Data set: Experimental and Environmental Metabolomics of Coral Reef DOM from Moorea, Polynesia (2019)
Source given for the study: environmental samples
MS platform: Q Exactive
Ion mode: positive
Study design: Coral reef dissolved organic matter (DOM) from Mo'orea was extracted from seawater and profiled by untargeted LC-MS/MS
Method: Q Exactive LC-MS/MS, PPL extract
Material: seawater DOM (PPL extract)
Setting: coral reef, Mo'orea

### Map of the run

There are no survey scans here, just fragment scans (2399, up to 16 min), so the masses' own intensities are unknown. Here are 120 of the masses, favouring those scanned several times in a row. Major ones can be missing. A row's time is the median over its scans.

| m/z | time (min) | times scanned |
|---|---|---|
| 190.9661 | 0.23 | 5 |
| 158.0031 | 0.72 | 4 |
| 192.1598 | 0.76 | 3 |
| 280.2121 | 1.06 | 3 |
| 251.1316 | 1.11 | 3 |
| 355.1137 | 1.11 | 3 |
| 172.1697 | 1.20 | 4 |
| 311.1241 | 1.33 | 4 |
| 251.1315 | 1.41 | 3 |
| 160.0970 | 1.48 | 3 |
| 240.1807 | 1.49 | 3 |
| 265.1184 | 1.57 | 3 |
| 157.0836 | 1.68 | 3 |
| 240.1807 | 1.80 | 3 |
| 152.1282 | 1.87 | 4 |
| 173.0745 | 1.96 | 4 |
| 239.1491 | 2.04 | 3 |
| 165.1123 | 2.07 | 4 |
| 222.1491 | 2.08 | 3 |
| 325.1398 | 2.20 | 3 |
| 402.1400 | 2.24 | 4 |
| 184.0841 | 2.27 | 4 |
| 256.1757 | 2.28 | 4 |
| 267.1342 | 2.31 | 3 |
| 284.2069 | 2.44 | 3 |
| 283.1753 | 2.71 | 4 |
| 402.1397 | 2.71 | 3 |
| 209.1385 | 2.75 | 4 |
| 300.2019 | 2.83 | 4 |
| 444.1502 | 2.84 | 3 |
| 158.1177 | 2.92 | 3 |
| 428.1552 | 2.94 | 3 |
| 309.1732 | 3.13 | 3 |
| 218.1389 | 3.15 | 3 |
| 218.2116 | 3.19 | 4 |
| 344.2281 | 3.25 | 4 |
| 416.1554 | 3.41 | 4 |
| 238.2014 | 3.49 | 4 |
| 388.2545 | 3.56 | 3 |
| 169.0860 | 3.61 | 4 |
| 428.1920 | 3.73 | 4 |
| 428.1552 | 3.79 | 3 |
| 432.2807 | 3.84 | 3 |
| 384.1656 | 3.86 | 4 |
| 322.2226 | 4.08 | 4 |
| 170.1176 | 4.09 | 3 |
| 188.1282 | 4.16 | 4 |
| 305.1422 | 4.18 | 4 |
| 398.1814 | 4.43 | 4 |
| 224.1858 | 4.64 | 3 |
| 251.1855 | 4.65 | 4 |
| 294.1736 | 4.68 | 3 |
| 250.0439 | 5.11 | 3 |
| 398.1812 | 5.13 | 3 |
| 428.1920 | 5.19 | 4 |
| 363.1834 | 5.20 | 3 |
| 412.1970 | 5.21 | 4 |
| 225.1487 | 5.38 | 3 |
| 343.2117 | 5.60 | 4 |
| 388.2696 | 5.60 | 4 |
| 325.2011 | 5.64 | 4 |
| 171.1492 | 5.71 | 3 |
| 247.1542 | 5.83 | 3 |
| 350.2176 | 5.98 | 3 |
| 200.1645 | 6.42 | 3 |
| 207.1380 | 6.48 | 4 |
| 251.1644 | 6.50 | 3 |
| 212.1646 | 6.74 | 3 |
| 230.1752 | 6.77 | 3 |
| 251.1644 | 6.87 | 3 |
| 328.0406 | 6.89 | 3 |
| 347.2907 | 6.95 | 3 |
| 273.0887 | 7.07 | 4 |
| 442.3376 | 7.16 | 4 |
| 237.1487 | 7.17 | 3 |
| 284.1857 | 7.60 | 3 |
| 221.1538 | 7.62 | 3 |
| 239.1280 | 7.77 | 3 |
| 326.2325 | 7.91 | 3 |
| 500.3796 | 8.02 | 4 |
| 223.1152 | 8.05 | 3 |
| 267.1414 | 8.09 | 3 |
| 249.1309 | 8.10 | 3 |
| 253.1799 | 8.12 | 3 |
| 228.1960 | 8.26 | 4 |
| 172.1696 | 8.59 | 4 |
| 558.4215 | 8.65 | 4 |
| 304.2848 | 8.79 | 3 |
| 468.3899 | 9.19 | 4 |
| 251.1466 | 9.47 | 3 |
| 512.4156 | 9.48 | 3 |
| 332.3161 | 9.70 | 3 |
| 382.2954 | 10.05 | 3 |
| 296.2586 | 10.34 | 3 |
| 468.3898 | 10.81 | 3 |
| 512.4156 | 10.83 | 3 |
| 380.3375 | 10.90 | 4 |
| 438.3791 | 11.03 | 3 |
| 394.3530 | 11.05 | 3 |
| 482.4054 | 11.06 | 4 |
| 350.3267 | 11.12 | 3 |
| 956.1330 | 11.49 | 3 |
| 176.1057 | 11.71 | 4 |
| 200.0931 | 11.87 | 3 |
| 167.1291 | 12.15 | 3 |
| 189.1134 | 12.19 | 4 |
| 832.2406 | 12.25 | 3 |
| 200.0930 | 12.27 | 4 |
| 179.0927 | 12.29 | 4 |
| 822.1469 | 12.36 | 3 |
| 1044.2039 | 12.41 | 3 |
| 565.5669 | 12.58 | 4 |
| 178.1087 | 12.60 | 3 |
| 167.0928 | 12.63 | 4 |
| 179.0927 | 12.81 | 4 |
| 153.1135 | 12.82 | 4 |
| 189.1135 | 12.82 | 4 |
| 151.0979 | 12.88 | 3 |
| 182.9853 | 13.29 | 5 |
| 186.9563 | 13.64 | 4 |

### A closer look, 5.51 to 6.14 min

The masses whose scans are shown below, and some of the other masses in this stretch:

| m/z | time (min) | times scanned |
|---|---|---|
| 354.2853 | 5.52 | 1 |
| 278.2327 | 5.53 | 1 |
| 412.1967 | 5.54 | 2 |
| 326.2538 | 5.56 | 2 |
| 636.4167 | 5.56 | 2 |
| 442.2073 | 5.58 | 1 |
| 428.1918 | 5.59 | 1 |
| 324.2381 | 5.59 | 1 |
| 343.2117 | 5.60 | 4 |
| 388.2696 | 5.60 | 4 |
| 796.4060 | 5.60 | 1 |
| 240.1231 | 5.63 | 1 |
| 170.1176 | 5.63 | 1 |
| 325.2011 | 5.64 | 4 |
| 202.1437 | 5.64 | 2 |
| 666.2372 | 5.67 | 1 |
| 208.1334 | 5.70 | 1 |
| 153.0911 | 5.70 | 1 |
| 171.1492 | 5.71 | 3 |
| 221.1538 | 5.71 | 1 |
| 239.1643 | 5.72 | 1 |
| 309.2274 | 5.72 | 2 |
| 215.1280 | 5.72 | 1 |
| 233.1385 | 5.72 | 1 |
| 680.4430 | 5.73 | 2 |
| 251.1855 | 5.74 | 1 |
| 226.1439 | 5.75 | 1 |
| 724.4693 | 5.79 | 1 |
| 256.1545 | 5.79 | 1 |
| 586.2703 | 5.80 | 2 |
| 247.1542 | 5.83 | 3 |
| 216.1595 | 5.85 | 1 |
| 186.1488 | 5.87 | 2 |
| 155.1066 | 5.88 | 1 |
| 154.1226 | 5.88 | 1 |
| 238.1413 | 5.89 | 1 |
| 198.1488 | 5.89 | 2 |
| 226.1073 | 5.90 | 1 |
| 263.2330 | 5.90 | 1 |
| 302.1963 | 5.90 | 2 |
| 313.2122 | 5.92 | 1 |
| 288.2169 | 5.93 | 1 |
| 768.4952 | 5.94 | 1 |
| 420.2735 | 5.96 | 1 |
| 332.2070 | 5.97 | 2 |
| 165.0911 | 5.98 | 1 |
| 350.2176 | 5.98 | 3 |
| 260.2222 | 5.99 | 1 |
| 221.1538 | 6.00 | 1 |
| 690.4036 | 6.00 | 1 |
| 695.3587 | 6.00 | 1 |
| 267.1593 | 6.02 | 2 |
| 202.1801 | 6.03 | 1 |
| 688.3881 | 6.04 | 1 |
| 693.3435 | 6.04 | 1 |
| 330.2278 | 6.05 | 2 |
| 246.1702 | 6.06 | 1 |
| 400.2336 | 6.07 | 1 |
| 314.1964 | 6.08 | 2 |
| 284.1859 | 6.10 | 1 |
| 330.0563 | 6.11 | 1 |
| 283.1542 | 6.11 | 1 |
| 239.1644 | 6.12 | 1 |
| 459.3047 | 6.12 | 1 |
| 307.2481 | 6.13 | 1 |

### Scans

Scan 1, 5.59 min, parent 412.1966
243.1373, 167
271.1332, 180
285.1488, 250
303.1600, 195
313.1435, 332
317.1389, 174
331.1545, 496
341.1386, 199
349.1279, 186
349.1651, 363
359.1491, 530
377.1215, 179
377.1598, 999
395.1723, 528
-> C20H30NO8+; most likely C20H26O8 as [M+NH4]+. No structure assigned.
Peak formulas, by exact mass:
  243.1373: C16H19O2+
  271.1332: C17H19O3+
  285.1488: C18H21O3+
  303.1600: C18H23O4+
  313.1435: C19H21O4+
  317.1389: C18H21O5+
  331.1545: C19H23O5+
  341.1386: C20H21O5+
  349.1279: C18H21O7+
  349.1651: C19H25O6+ (loss of CH5NO2)
  359.1491: C20H23O6+ (loss of 2 H2O + NH3)
  377.1598: C20H25O7+ (loss of H2O + NH3)

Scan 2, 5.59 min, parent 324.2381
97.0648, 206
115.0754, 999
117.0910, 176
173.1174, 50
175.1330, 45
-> C15H34NO6+; most likely C15H30O6 as [M+NH4]+. No structure assigned.
Peak formulas, by exact mass:
  97.0648: C6H9O+
  115.0754: C6H11O2+
  117.0910: C6H13O2+
  173.1174: C9H17O3+
  175.1330: C9H19O3+

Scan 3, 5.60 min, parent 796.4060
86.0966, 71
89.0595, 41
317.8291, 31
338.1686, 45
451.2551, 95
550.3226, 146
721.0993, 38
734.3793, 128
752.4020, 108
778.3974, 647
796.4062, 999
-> Precursor loses H2O to 778.3974. Fragments with one fitting formula: 89.0595 C4H9O2+, 86.0966 C5H12N+.

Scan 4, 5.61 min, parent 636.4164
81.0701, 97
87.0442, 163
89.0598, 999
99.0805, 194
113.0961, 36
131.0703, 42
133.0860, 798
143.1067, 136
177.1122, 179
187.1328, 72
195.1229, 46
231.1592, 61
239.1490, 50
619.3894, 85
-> C28H62NO14+; most likely C28H58O14 as [M+NH4]+. No structure assigned.
Peak formulas, by exact mass:
  81.0701: C6H9+
  87.0442: C4H7O2+
  89.0598: C4H9O2+
  99.0805: C6H11O+
  131.0703: C6H11O3+
  133.0860: C6H13O3+
  143.1067: C8H15O2+
  177.1122: C8H17O4+
  187.1328: C10H19O3+
  195.1229: C8H19O5+
  231.1592: C12H23O4+
  239.1490: C10H23O6+
  619.3894: C28H59O14+ (loss of NH3)

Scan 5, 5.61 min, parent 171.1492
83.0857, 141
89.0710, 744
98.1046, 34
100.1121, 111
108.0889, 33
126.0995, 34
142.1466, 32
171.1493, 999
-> C9H19N2O+; most likely C9H18N2O as [M+H]+. No structure assigned.
Peak formulas, by exact mass:
  83.0857: C6H11+ (loss of C3H8N2O)
  89.0710: C3H9N2O+ (loss of C6H10)
  100.1121: C6H14N+ (loss of C3H5NO)
  171.1493: precursor
Possible structures for C9H18N2O [M+H]+ (probability):
  8% 2-amino-N-cyclohexylpropanamide, CC(N)C(=O)NC1CCCCC1
  4% 2-(methylamino)-N-(1-methylcyclopentyl)acetamide, CNCC(=O)NC1(C)CCCC1
  4% 1-Cyclohexyl-3-ethylurea, CCNC(=O)NC1CCCCC1
  84% other

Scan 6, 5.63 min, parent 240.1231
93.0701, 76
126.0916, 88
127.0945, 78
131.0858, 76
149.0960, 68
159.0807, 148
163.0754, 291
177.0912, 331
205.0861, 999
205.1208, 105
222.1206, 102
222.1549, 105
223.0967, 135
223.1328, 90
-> C12H18NO4+; most likely C12H14O4 as [M+NH4]+. No structure assigned.
Peak formulas, by exact mass:
  93.0701: C7H9+
  131.0858: C10H11+
  149.0960: C10H13O+ (loss of C2H5NO3)
  159.0807: C11H11O+
  163.0754: C10H11O2+ (loss of C2H7NO2)
  177.0912: C11H13O2+ (loss of CH5NO2)
  205.0861: C12H13O3+ (loss of H2O + NH3)
  223.0967: C12H15O4+ (loss of NH3)

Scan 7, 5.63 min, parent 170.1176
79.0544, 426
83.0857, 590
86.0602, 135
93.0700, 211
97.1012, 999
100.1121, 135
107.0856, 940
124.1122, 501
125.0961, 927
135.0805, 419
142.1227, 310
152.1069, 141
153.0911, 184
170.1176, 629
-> Ion formula C9H16NO2+; adduct and structure open. Possibly formed in the source.
Peak formulas, by exact mass:
  79.0544: C6H7+ (loss of C3H9NO2)
  83.0857: C6H11+ (loss of C3H5NO2)
  86.0602: C4H8NO+ (loss of C5H8O)
  93.0700: C7H9+ (loss of C2H7NO2)
  97.1012: C7H13+ (loss of C2H3NO2)
  100.1121: C6H14N+ (loss of C3H2O2)
  107.0856: C8H11+ (loss of CH5NO2)
  124.1122: C8H14N+ (loss of CH2O2)
  125.0961: C8H13O+ (loss of CH3NO)
  135.0805: C9H11O+ (loss of H2O + NH3)
  142.1227: C8H16NO+ (loss of CO)
  152.1069: C9H14NO+ (loss of H2O)
  153.0911: C9H13O2+ (loss of NH3)
  170.1176: precursor

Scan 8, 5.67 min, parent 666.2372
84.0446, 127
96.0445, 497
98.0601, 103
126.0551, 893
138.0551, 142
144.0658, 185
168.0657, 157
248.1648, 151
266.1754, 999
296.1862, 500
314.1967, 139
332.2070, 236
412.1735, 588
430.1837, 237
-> Candidate ion formulas, none certain: C29H41NNaO15+ 0.49. Fragments with one fitting formula: 168.0657 C8H10NO3+, 144.0658 C6H10NO3+, 138.0551 C7H8NO2+, 126.0551 C6H8NO2+, 98.0601 C5H8NO+, 96.0445 C5H6NO+, 84.0446 C4H6NO+.

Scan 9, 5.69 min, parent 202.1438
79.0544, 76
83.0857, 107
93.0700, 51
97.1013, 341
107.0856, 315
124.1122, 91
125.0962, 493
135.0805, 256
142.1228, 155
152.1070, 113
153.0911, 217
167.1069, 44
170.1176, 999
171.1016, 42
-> Ion formula C10H20NO3+; adduct and structure open. Class: Fatty Acyls.
Peak formulas, by exact mass:
  79.0544: C6H7+
  83.0857: C6H11+
  93.0700: C7H9+
  97.1013: C7H13+
  107.0856: C8H11+
  124.1122: C8H14N+ (loss of C2H6O3)
  125.0962: C8H13O+ (loss of C2H7NO2)
  135.0805: C9H11O+
  142.1228: C8H16NO+ (loss of C2H4O2)
  152.1070: C9H14NO+
  153.0911: C9H13O2+
  167.1069: C10H15O2+ (loss of H2O + NH3)
  170.1176: C9H16NO2+ (loss of CH4O)
  171.1016: C9H15O3+ (loss of CH5N)

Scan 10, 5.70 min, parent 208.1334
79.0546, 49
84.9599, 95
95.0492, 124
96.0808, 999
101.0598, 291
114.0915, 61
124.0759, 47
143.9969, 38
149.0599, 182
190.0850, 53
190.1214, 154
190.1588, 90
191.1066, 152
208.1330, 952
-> Ion formula C12H18NO2+; adduct and structure open.
Peak formulas, by exact mass:
  79.0546: C6H7+
  95.0492: C6H7O+
  96.0808: C6H10N+
  101.0598: C5H9O2+
  114.0915: C6H12NO+ (loss of C6H6O)
  124.0759: C7H10NO+ (loss of C5H8O)
  149.0599: C9H9O2+ (loss of C3H9N)
  191.1066: C12H15O2+ (loss of NH3)
  208.1330: precursor

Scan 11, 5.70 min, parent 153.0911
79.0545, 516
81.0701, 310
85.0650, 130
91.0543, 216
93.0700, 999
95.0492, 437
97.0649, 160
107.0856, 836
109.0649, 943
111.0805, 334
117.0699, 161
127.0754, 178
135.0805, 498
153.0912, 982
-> Ion formula C9H13O2+; adduct and structure open. Possibly formed in the source.
Peak formulas, by exact mass:
  79.0545: C6H7+ (loss of C3H6O2)
  81.0701: C6H9+ (loss of C3H4O2)
  85.0650: C5H9O+ (loss of C4H4O)
  91.0543: C7H7+ (loss of C2H6O2)
  93.0700: C7H9+ (loss of C2H4O2)
  95.0492: C6H7O+ (loss of C3H6O)
  97.0649: C6H9O+ (loss of C3H4O)
  107.0856: C8H11+ (loss of CH2O2)
  109.0649: C7H9O+ (loss of C2H4O)
  111.0805: C7H11O+ (loss of C2H2O)
  117.0699: C9H9+ (loss of 2 H2O)
  127.0754: C7H11O2+ (loss of C2H2)
  135.0805: C9H11O+ (loss of H2O)
  153.0912: precursor

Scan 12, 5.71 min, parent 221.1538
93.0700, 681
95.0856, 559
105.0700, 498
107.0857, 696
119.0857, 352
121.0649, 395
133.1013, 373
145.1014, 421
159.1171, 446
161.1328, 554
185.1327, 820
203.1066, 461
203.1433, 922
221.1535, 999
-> Ion formula C14H21O2+; adduct and structure open.
Peak formulas, by exact mass:
  93.0700: C7H9+
  95.0856: C7H11+
  105.0700: C8H9+
  107.0857: C8H11+
  119.0857: C9H11+
  121.0649: C8H9O+
  133.1013: C10H13+ (loss of C4H8O2)
  145.1014: C11H13+ (loss of C3H8O2)
  159.1171: C12H15+ (loss of C2H6O2)
  161.1328: C12H17+ (loss of C2H4O2)
  185.1327: C14H17+ (loss of 2 H2O)
  203.1433: C14H19O+ (loss of H2O)
  221.1535: precursor

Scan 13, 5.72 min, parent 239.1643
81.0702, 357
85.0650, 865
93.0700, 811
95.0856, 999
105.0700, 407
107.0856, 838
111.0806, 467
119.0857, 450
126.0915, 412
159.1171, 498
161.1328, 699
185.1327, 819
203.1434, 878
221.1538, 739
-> Ion formula C14H23O3+; adduct and structure open.
Peak formulas, by exact mass:
  81.0702: C6H9+
  85.0650: C5H9O+
  93.0700: C7H9+
  95.0856: C7H11+
  105.0700: C8H9+
  107.0856: C8H11+
  111.0806: C7H11O+
  119.0857: C9H11+
  159.1171: C12H15+
  161.1328: C12H17+ (loss of C2H6O3)
  185.1327: C14H17+ (loss of 3 H2O)
  203.1434: C14H19O+ (loss of 2 H2O)
  221.1538: C14H21O2+ (loss of H2O)

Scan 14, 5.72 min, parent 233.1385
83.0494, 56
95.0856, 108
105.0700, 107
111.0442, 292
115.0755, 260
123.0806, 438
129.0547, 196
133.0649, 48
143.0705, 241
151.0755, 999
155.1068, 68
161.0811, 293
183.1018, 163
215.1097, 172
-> C11H21O5+; most likely C11H20O5 as [M+H]+. No structure assigned.
Peak formulas, by exact mass:
  83.0494: C5H7O+
  95.0856: C7H11+
  105.0700: C8H9+
  111.0442: C6H7O2+
  115.0755: C6H11O2+
  123.0806: C8H11O+
  129.0547: C6H9O3+
  133.0649: C9H9O+
  143.0705: C7H11O3+ (loss of C4H10O2)
  151.0755: C9H11O2+
  155.1068: C9H15O2+ (loss of C2H6O3)
  161.0811: C7H13O4+ (loss of C4H8O)
  183.1018: C10H15O3+
Possible structures for C11H20O5 [M+H]+ (probability):
  15% 6-O-(4-hydroxybutyl) 1-O-methyl hexanedioate, COC(=O)CCCCC(=O)OCCCCO
  9% 7-(4-hydroxybutoxy)-7-oxoheptanoic acid, O=C(O)CCCCCC(=O)OCCCCO
  4% 7-(3-hydroxybutoxy)-7-oxoheptanoic acid, CC(O)CCOC(=O)CCCCCC(=O)O
  72% other

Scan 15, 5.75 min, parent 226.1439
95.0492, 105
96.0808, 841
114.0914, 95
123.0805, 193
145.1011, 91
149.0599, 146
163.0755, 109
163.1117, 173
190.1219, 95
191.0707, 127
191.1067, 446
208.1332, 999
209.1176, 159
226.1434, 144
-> Ion formula C12H20NO3+; adduct and structure open.
Peak formulas, by exact mass:
  95.0492: C6H7O+
  96.0808: C6H10N+
  114.0914: C6H12NO+
  123.0805: C8H11O+
  145.1011: C11H13+
  149.0599: C9H9O2+
  163.0755: C10H11O2+
  163.1117: C11H15O+ (loss of CH5NO2)
  190.1219: C12H16NO+ (loss of 2 H2O)
  191.1067: C12H15O2+ (loss of H2O + NH3)
  208.1332: C12H18NO2+ (loss of H2O)
  209.1176: C12H17O3+ (loss of NH3)
  226.1434: precursor

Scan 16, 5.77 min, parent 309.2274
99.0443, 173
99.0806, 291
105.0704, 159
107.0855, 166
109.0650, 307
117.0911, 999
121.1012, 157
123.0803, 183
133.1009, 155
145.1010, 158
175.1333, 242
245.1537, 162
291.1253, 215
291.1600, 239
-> C15H33O6+; most likely C15H32O6 as [M+H]+. No structure assigned.
Peak formulas, by exact mass:
  99.0443: C5H7O2+
  99.0806: C6H11O+
  105.0704: C8H9+
  107.0855: C8H11+
  109.0650: C7H9O+
  117.0911: C6H13O2+
  121.1012: C9H13+
  123.0803: C8H11O+
  133.1009: C10H13+
  145.1010: C11H13+
  175.1333: C9H19O3+

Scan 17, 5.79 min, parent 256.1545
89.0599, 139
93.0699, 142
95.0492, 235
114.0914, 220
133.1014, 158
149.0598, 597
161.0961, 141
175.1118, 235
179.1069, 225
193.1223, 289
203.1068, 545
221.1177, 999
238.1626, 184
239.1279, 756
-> Ion formula C13H22NO4+; adduct and structure open.
Peak formulas, by exact mass:
  89.0599: C4H9O2+
  93.0699: C7H9+
  95.0492: C6H7O+
  133.1014: C10H13+
  161.0961: C11H13O+
  175.1118: C12H15O+
  179.1069: C11H15O2+ (loss of C2H7NO2)
  193.1223: C12H17O2+ (loss of CH5NO2)
  203.1068: C13H15O2+ (loss of 2 H2O + NH3)
  221.1177: C13H17O3+ (loss of H2O + NH3)
  239.1279: C13H19O4+ (loss of NH3)

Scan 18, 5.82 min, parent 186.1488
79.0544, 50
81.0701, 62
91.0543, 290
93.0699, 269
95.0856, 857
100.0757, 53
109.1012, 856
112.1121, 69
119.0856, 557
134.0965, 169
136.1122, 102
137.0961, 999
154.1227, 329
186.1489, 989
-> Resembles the [M+H]+ spectrum of gabapentin (NCC1(CC(=O)O)CCCCC1, m/z 172.1332); the precursor differs by +CH2. (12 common, 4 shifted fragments) That gives C10H19NO2 ([M+H]+). The scaffold is a hypothesis.
Peak formulas, by exact mass:
  79.0544: C6H7+
  81.0701: C6H9+
  91.0543: C7H7+
  93.0699: C7H9+
  95.0856: C7H11+ (loss of C3H9NO2)
  109.1012: C8H13+ (loss of C2H7NO2)
  112.1121: C7H14N+ (loss of C3H6O2)
  119.0856: C9H11+
  136.1122: C9H14N+
  137.0961: C9H13O+
  154.1227: C9H16NO+ (loss of CH4O)
  186.1489: precursor

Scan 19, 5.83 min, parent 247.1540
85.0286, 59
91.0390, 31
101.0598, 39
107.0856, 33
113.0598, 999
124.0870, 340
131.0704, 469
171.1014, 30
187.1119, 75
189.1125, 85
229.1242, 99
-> C12H23O5+; most likely C12H22O5 as [M+H]+. No structure assigned.
Peak formulas, by exact mass:
  85.0286: C4H5O2+
  113.0598: C6H9O2+
  131.0704: C6H11O3+
  189.1125: C9H17O4+ (loss of C3H6O)

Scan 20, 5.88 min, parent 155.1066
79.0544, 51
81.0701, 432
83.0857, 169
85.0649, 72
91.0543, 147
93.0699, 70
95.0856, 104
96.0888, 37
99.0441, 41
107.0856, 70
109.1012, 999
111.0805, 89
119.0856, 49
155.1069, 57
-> Ion formula C9H15O2+; adduct and structure open.
Peak formulas, by exact mass:
  79.0544: C6H7+ (loss of C3H8O2)
  81.0701: C6H9+ (loss of C3H6O2)
  83.0857: C6H11+ (loss of C3H4O2)
  85.0649: C5H9O+ (loss of C4H6O)
  91.0543: C7H7+
  93.0699: C7H9+ (loss of C2H6O2)
  95.0856: C7H11+ (loss of C2H4O2)
  99.0441: C5H7O2+ (loss of C4H8)
  107.0856: C8H11+ (loss of CH4O2)
  109.1012: C8H13+ (loss of CH2O2)
  111.0805: C7H11O+ (loss of C2H4O)
  119.0856: C9H11+ (loss of 2 H2O)
  155.1069: precursor

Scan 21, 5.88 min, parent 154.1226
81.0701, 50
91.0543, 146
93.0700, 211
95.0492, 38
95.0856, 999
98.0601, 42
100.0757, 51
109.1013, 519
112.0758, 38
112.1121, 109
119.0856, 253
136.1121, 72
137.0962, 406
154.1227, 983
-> Ion formula C9H16NO+; adduct and structure open.
Peak formulas, by exact mass:
  81.0701: C6H9+ (loss of C3H7NO)
  91.0543: C7H7+
  93.0700: C7H9+ (loss of C2H7NO)
  95.0856: C7H11+ (loss of C2H5NO)
  98.0601: C5H8NO+ (loss of C4H8)
  100.0757: C5H10NO+ (loss of C4H6)
  109.1013: C8H13+ (loss of CH3NO)
  112.1121: C7H14N+ (loss of C2H2O)
  119.0856: C9H11+ (loss of H2O + NH3)
  136.1121: C9H14N+ (loss of H2O)
  137.0962: C9H13O+ (loss of NH3)
  154.1227: precursor

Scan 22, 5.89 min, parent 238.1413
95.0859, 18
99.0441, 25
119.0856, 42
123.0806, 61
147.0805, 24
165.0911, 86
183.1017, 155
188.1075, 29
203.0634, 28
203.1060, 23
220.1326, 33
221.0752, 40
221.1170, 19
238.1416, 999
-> C11H21NNaO3+; most likely C11H21NO3 as [M+Na]+. No structure assigned. This ion alone may not settle the call.
Peak formulas, by exact mass:
  95.0859: C7H11+
  99.0441: C5H7O2+
  119.0856: C9H11+
  123.0806: C8H11O+
  147.0805: C10H11O+
  165.0911: C10H13O2+
  183.1017: C10H15O3+
  238.1416: precursor

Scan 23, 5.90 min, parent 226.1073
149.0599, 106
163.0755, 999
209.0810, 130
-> Ion formula C11H16NO4+; adduct and structure open.
Peak formulas, by exact mass:
  149.0599: C9H9O2+ (loss of C2H7NO2)
  163.0755: C10H11O2+ (loss of CH5NO2)
  209.0810: C11H13O4+ (loss of NH3)

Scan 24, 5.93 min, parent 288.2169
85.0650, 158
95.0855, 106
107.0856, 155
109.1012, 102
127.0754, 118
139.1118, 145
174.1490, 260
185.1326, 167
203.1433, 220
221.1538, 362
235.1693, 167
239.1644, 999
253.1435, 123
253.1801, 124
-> Ion formula C15H30NO4+; adduct and structure open.
Peak formulas, by exact mass:
  85.0650: C5H9O+
  95.0855: C7H11+
  107.0856: C8H11+
  109.1012: C8H13+
  127.0754: C7H11O2+
  139.1118: C9H15O+
  174.1490: C9H20NO2+
  185.1326: C14H17+
  203.1433: C14H19O+
  221.1538: C14H21O2+
  235.1693: C15H23O2+ (loss of 2 H2O + NH3)
  239.1644: C14H23O3+
  253.1801: C15H25O3+ (loss of H2O + NH3)

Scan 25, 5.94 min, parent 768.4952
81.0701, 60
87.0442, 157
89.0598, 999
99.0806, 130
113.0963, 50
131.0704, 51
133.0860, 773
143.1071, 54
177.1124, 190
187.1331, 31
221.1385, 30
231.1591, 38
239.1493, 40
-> C34H74NO17+; most likely C34H70O17 as [M+NH4]+. No structure assigned. Class: Organooxygen compounds.
Peak formulas, by exact mass:
  81.0701: C6H9+
  87.0442: C4H7O2+
  89.0598: C4H9O2+
  99.0806: C6H11O+
  113.0963: C7H13O+
  131.0704: C6H11O3+
  133.0860: C6H13O3+
  143.1071: C8H15O2+
  177.1124: C8H17O4+
  239.1493: C10H23O6+
Possible structures for C34H70O17 [M+NH4]+ (probability):
  7% CCC(CO)(COCCOCCOCCOCCOCCOCCOCCO)COCCOCCOCCOCCOCCOCCOCCO (in silico)
  4% CCC(COCCOCCOCCOCCO)(COCCOCCOCCOCCOCCO)COCCOCCOCCOCCOCCO (in silico)
  89% other

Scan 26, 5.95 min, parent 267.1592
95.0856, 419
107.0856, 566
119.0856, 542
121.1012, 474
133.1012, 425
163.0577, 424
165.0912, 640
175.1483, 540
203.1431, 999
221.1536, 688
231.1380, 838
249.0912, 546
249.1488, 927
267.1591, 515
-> Ion formula C15H23O4+; adduct and structure open. Class: Prenol lipids.
Peak formulas, by exact mass:
  95.0856: C7H11+
  107.0856: C8H11+
  119.0856: C9H11+
  121.1012: C9H13+
  133.1012: C10H13+
  165.0912: C10H13O2+
  175.1483: C13H19+ (loss of C2H4O4)
  203.1431: C14H19O+ (loss of CH2O2 + H2O)
  221.1536: C14H21O2+ (loss of CH2O2)
  231.1380: C15H19O2+ (loss of 2 H2O)
  249.1488: C15H21O3+ (loss of H2O)
  267.1591: precursor

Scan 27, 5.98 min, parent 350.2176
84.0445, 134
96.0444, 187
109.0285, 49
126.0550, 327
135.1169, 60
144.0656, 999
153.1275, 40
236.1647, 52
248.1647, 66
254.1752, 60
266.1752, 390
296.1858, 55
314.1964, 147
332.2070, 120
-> Ion formula C16H32NO7+; adduct and structure open.
Peak formulas, by exact mass:
  84.0445: C4H6NO+
  96.0444: C5H6NO+
  109.0285: C6H5O2+
  126.0550: C6H8NO2+
  135.1169: C10H15+
  144.0656: C6H10NO3+
  153.1275: C10H17O+
  236.1647: C14H22NO2+
  248.1647: C15H22NO2+
  254.1752: C14H24NO3+
  266.1752: C15H24NO3+
  296.1858: C16H26NO4+ (loss of 3 H2O)
  314.1964: C16H28NO5+ (loss of 2 H2O)
  332.2070: C16H30NO6+ (loss of H2O)

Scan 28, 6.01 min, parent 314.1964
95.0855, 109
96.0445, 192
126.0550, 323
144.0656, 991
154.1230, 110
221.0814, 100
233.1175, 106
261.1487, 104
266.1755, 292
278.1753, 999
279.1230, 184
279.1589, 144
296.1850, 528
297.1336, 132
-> Ion formula probably C16H28NO5+.
Peak formulas, by exact mass:
  95.0855: C7H11+
  96.0445: C5H6NO+
  126.0550: C6H8NO2+
  144.0656: C6H10NO3+
  154.1230: C9H16NO+
  233.1175: C14H17O3+
  261.1487: C16H21O3+ (loss of 2 H2O + NH3)
  266.1755: C15H24NO3+ (loss of CH4O2)
  278.1753: C16H24NO3+ (loss of 2 H2O)
  279.1589: C16H23O4+ (loss of H2O + NH3)
  296.1850: C16H26NO4+ (loss of H2O)

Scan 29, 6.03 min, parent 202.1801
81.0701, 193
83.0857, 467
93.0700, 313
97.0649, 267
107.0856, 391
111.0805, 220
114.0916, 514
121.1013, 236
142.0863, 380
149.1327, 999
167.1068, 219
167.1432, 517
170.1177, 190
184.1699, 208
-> Ion formula C11H24NO2+; adduct and structure open.
Peak formulas, by exact mass:
  81.0701: C6H9+
  83.0857: C6H11+
  93.0700: C7H9+
  97.0649: C6H9O+
  107.0856: C8H11+
  111.0805: C7H11O+
  114.0916: C6H12NO+ (loss of C5H12O)
  121.1013: C9H13+
  149.1327: C11H17+ (loss of 2 H2O + NH3)
  167.1432: C11H19O+ (loss of H2O + NH3)
  184.1699: C11H22NO+ (loss of H2O)

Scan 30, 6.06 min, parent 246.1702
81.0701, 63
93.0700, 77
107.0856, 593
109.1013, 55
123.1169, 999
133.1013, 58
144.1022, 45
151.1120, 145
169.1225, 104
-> Ion formula C12H24NO4+; adduct and structure open. Class: Prenol lipids.
Peak formulas, by exact mass:
  81.0701: C6H9+
  93.0700: C7H9+
  107.0856: C8H11+
  109.1013: C8H13+
  123.1169: C9H15+
  133.1013: C10H13+
  151.1120: C10H15O+
  169.1225: C10H17O2+ (loss of C2H7NO2)

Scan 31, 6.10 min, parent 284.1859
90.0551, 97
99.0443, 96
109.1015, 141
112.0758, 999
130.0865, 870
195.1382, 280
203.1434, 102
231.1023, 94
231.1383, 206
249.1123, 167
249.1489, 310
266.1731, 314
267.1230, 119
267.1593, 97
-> Ion formula C15H26NO4+; adduct and structure open.
Peak formulas, by exact mass:
  99.0443: C5H7O2+
  109.1015: C8H13+
  195.1382: C12H19O2+ (loss of C3H7NO2)
  203.1434: C14H19O+
  231.1383: C15H19O2+ (loss of 2 H2O + NH3)
  249.1489: C15H21O3+ (loss of H2O + NH3)
  267.1593: C15H23O4+ (loss of NH3)

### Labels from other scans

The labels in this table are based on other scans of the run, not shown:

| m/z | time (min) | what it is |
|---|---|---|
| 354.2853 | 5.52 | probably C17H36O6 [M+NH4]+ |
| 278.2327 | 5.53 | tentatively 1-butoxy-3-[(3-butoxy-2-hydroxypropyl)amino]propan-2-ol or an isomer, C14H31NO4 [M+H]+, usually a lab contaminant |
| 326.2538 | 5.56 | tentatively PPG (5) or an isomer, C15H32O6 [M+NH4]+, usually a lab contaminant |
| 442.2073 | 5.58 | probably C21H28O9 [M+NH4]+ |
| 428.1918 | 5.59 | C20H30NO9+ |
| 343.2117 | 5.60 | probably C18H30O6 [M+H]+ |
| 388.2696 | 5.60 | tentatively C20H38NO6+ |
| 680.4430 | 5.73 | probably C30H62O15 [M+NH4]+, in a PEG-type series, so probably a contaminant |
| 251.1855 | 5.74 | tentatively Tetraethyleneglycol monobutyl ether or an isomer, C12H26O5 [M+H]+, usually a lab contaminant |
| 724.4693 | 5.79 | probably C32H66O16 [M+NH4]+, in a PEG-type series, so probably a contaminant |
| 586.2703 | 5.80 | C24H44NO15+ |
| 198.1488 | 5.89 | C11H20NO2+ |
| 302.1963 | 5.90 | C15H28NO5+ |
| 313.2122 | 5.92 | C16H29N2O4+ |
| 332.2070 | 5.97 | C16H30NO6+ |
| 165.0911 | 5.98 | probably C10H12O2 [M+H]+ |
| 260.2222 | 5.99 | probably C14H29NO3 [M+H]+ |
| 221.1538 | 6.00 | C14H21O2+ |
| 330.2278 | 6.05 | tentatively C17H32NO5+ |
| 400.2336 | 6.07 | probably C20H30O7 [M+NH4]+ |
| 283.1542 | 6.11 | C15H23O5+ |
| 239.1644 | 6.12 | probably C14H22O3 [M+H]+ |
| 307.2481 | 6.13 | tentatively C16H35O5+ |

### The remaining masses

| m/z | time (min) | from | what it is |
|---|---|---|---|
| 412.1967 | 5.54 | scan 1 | probably C20H26O8 [M+NH4]+ |
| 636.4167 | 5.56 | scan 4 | probably C28H58O14 [M+NH4]+, in a PEG-type series, so probably a contaminant |
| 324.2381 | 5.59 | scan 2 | probably C15H30O6 [M+NH4]+ |
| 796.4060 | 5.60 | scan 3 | unknown |
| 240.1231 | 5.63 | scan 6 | probably C12H14O4 [M+NH4]+ |
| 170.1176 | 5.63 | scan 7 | C9H16NO2+ |
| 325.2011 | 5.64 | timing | probably [M+H-H2O]+ of the molecule that gives 343.2117 (C18H30O6) |
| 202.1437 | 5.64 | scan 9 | C10H20NO3+ |
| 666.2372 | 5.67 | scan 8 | unknown |
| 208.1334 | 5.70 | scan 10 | C12H18NO2+ |
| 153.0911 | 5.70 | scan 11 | C9H13O2+ |
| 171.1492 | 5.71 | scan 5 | probably C9H18N2O [M+H]+ |
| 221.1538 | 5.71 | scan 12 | C14H21O2+ |
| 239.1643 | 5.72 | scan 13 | C14H23O3+ |
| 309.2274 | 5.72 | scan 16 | probably C15H32O6 [M+H]+ |
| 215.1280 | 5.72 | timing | probably [M+H-H2O]+ of the molecule that gives 233.1385 (C11H20O5) |
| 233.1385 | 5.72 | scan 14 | probably C11H20O5 [M+H]+ |
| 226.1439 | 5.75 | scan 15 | C12H20NO3+ |
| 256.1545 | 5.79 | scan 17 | C13H22NO4+ |
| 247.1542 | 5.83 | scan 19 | probably C12H22O5 [M+H]+ |
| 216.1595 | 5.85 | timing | probably [M+H]+ of the molecule that gives 238.1413 (C11H21NO3) |
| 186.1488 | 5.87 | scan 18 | probably C10H19NO2 [M+H]+ |
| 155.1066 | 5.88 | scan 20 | C9H15O2+ |
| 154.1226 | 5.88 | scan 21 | C9H16NO+ |
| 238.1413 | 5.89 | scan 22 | probably C11H21NO3 [M+Na]+ |
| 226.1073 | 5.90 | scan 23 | C11H16NO4+ |
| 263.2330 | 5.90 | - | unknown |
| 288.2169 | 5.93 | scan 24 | C15H30NO4+ |
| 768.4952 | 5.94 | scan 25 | probably C34H70O17 [M+NH4]+, in a PEG-type series, so probably a contaminant |
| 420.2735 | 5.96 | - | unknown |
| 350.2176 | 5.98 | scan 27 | C16H32NO7+ |
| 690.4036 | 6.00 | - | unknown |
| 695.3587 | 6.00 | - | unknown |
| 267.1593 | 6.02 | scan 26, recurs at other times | C15H23O4+ (perhaps background, or a peak's tail) |
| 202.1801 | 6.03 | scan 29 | C11H24NO2+ |
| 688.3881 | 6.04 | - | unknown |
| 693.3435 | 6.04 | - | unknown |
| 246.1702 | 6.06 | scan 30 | C12H24NO4+ |
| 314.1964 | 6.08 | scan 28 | tentatively C16H28NO5+ |
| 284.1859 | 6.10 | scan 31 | C15H26NO4+ |
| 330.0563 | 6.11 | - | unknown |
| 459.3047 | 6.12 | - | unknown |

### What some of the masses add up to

- At 5.60 min, 2 masses probably come from one molecule, C18H30O6: 343.2117 [M+H]+ and 325.2011 [M+H-H2O]+.
- At 5.72 min, 2 masses probably come from one molecule, C11H20O5: 233.1385 [M+H]+ and 215.1280 [M+H-H2O]+.
- At 5.89 min, 2 masses probably come from one molecule, C11H21NO3: 238.1413 [M+Na]+ and 216.1595 [M+H]+.